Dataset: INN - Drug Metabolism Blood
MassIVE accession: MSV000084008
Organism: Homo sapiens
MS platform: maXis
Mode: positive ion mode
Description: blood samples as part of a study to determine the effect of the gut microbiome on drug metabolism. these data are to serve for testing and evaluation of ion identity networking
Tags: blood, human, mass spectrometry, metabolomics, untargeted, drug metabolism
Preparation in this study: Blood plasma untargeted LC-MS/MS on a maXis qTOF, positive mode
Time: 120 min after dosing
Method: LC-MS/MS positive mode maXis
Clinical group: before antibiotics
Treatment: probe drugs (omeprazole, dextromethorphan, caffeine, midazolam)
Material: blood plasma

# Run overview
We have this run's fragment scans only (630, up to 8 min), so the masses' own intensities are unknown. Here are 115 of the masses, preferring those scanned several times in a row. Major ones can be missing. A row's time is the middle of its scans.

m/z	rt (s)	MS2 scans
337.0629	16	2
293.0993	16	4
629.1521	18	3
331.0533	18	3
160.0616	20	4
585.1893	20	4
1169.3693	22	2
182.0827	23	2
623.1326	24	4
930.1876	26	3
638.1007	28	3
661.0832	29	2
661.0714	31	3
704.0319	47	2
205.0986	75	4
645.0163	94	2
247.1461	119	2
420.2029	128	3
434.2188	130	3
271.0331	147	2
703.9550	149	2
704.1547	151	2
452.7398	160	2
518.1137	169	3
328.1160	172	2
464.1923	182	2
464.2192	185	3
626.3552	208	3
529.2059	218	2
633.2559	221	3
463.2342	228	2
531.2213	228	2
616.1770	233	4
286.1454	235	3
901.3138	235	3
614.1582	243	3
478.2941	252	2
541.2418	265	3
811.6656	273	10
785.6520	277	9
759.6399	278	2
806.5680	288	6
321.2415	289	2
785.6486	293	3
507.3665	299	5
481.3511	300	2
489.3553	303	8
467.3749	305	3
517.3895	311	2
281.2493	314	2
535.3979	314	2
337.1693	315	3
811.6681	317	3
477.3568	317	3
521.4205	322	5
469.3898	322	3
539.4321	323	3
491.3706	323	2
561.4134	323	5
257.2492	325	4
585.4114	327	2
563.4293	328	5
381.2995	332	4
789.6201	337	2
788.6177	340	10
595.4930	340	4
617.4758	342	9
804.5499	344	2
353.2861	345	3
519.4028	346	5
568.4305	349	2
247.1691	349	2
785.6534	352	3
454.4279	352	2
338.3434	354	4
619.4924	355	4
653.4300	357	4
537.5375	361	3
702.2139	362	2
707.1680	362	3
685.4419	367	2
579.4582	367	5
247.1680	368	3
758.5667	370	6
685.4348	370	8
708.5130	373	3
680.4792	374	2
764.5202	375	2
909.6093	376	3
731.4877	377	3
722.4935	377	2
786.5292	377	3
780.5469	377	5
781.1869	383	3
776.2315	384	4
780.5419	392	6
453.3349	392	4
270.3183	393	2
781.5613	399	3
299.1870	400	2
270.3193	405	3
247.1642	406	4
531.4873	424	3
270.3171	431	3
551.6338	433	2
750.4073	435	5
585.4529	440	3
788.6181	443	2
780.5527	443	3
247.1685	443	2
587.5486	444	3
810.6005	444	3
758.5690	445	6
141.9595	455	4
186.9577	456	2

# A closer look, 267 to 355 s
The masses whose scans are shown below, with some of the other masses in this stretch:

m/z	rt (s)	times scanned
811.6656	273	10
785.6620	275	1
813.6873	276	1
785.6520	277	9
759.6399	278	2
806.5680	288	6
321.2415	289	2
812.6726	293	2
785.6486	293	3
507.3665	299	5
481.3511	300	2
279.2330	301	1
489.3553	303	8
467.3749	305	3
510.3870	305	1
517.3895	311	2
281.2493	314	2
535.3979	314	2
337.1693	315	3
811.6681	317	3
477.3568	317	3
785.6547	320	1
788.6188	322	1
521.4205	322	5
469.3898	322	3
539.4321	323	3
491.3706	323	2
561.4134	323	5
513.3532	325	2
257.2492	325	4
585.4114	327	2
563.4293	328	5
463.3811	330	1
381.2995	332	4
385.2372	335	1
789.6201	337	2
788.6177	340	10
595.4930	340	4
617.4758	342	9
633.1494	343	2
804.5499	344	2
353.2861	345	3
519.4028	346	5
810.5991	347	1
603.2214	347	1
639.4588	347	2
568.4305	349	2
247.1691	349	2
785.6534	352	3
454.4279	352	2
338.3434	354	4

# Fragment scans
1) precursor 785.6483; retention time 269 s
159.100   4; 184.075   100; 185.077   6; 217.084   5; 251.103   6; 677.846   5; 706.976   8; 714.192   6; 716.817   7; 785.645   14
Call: Likely the lipid SM 40:2;O2 (C45H89N2O6P, [M+H]+). (p = 0.75).
Annotated peaks: 159.100 C8H15O3+; 785.645 precursor

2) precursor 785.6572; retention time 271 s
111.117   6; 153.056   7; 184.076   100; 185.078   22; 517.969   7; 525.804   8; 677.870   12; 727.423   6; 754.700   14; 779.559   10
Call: Likely formula C45H89N2O6P ([M+H]+, ion C45H90N2O6P+). (p = 0.92). Likely class: Sphingolipids.
Annotated peaks: 111.117 C8H15+; 184.076 C12H10NO+

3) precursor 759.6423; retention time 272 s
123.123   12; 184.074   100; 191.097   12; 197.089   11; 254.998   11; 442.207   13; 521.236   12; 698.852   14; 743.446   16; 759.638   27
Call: SM 38:1;O2, C43H87N2O6P, [M+H]+; sphingomyelin by its class-specific fragments. Sum composition; the individual chains are not resolved.

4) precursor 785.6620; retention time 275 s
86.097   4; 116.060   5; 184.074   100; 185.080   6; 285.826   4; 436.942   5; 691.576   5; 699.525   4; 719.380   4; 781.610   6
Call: A weak lead: SM 40:2;O2, C45H89N2O6P, [M+H]+. A better scan would help confirm this. (p = 0.67).
Annotated peaks: 86.097 C5H12N+

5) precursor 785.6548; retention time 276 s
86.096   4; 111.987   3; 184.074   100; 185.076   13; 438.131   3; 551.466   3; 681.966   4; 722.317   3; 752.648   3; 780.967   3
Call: sphingomyelin; SM 40:2;O2; C45H89N2O6P; [M+H]+.

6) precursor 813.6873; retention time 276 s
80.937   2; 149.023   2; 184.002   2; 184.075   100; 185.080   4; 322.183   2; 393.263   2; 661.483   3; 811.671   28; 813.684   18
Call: Level 3: SM 42:2;O2 | C47H93N2O6P | [M+H]+.

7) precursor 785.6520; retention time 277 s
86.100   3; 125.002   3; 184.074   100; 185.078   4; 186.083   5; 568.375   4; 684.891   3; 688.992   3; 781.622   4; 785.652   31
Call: sphingomyelin; SM 40:2;O2; C45H89N2O6P; [M+H]+.

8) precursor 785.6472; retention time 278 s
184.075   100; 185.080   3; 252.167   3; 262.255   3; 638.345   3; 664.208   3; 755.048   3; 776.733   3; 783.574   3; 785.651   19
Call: Likely the lipid SM 40:2;O2 (C45H89N2O6P, [M+H]+). (p = 0.75)

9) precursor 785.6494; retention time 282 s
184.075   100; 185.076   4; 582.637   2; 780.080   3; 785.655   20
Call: Lipid: SM 40:2;O2 (C45H89N2O6P, [M+H]+).

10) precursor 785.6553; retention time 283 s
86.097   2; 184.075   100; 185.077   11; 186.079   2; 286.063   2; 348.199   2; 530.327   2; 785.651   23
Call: Lipid: SM 40:2;O2 (C45H89N2O6P, [M+H]+). Sum composition; the individual chains are not resolved.

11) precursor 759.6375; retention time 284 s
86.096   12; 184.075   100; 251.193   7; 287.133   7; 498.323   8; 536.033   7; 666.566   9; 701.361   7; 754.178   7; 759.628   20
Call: Lipid: SM 38:1;O2 (C43H87N2O6P, [M+H]+).
Annotated peaks: 86.096 C5H12N+

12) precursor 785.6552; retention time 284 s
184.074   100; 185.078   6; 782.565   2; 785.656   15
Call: Fragments are those of a sphingomyelin. Mass fits SM 40:2;O2, C45H89N2O6P, as [M+H]+.

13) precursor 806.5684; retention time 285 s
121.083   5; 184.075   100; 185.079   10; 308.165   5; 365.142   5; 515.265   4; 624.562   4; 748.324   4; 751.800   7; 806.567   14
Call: [M+H]+ of PC 38:6, C46H80NO8P (rule-based lipid annotation). Sum composition; the individual chains are not resolved.

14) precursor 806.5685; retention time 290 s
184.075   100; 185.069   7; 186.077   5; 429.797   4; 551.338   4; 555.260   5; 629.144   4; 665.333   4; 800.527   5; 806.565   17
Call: Lipid: PC 38:6 (C46H80NO8P, [M+H]+). Sum composition; the individual chains are not resolved.

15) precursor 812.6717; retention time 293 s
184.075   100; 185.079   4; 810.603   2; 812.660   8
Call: A weak lead: SM 42:3;O2, C47H91N2O6P, [M+H]+. The selected precursor is its M+1 isotope peak. (p = 0.69)

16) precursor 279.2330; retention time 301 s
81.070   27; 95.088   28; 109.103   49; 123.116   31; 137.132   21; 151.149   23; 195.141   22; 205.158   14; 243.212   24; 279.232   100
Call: Ion formula C18H31O2+; adduct and structure open. (p = 0.98).
Annotated peaks: 81.070 C6H9+; 109.103 C8H13+; 123.116 C9H15+; 137.132 C10H17+; 151.149 C11H19+; 205.158 C14H21O+ (loss of C4H10O); 243.212 C18H27+ (loss of 2 H2O); 279.232 precursor

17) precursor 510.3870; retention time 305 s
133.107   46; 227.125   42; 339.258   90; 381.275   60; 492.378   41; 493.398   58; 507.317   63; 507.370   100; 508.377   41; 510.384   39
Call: Neutral losses: H2O to 492.378. Formula: undetermined. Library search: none.

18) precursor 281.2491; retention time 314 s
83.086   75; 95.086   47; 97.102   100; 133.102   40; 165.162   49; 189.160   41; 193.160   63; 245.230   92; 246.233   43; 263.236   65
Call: Ion formula C18H33O2+; adduct and structure open. (p = 1.00). Likely class: Fatty Acyls.
Annotated peaks: 83.086 C6H11+; 95.086 C7H11+; 97.102 C7H13+; 133.102 C10H13+; 193.160 C13H21O+ (loss of C5H12O); 263.236 C18H31O+ (loss of H2O)

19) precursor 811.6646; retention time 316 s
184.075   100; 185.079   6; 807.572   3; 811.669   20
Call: Fragments are those of a sphingomyelin. Mass fits SM 42:3;O2, C47H91N2O6P, as [M+H]+.

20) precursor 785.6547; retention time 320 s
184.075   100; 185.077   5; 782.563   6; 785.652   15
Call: Level 3: SM 40:2;O2 | C45H89N2O6P | [M+H]+.

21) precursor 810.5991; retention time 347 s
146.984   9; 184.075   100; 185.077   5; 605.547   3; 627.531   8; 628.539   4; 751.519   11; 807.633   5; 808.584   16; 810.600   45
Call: Ion formula C44H86NNaO8P+; adduct and structure open. (p = 0.95). Likely class: Glycerophospholipids.
Annotated peaks: 751.519 C41H77NaO8P+ (loss of C3H9N); 810.600 precursor

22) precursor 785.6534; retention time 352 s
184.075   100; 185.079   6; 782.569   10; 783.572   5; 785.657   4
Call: Fragments are those of a sphingomyelin. Mass fits SM 40:2;O2, C45H89N2O6P, as [M+H]+.

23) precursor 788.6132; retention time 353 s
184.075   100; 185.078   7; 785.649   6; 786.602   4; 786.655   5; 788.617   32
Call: phosphatidylcholine; PC 36:1; C44H86NO8P; [M+H]+.

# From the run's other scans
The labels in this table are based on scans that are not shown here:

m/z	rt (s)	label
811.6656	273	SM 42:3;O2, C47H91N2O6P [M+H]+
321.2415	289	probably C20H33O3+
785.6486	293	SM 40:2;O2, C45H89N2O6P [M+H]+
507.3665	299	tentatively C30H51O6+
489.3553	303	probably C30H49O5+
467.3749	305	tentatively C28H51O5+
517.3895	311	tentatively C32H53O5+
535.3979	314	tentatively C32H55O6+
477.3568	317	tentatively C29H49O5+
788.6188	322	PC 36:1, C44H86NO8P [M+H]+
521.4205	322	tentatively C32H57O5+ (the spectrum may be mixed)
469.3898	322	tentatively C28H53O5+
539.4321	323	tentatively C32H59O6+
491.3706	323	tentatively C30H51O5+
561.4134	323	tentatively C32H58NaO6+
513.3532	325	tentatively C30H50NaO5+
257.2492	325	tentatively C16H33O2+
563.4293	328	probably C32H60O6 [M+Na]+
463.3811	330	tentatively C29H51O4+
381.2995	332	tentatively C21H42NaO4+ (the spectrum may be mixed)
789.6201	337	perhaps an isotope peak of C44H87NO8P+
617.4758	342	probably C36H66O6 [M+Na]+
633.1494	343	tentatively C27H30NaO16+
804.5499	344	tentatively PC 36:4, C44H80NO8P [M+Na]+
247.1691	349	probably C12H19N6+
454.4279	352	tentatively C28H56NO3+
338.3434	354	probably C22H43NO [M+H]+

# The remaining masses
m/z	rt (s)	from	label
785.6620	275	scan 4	tentatively SM 40:2;O2, C45H89N2O6P [M+H]+
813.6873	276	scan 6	SM 42:2;O2, C47H93N2O6P [M+H]+
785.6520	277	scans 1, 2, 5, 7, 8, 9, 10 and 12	likely SM 40:2;O2, C45H89N2O6P [M+H]+
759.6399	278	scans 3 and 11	SM 38:1;O2, C43H87N2O6P [M+H]+
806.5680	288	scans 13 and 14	PC 38:6, C46H80NO8P [M+H]+
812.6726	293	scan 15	perhaps an isotope peak of C47H92N2O6P+
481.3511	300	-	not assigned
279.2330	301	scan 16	C18H31O2+
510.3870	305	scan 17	not assigned
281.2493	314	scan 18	C18H33O2+
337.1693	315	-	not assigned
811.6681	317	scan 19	SM 42:3;O2, C47H91N2O6P [M+H]+
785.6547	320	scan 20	SM 40:2;O2, C45H89N2O6P [M+H]+
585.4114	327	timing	probably [M+2Na-H]+ of the molecule that gives 563.4293 (C32H60O6)
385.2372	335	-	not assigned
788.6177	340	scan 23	PC 36:1, C44H86NO8P [M+H]+
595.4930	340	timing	probably [M+H]+ of the molecule that gives 617.4758 (C36H66O6)
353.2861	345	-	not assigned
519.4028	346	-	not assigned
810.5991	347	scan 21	C44H86NNaO8P+
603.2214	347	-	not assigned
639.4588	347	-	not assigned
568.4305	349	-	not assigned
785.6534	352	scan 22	SM 40:2;O2, C45H89N2O6P [M+H]+

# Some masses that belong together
- At 328 s, 2 masses probably come from one molecule, C32H60O6: 563.4293 [M+Na]+ and 585.4114 [M+2Na-H]+.
- At 342 s, 2 masses probably come from one molecule, C36H66O6: 617.4758 [M+Na]+ and 595.4930 [M+H]+.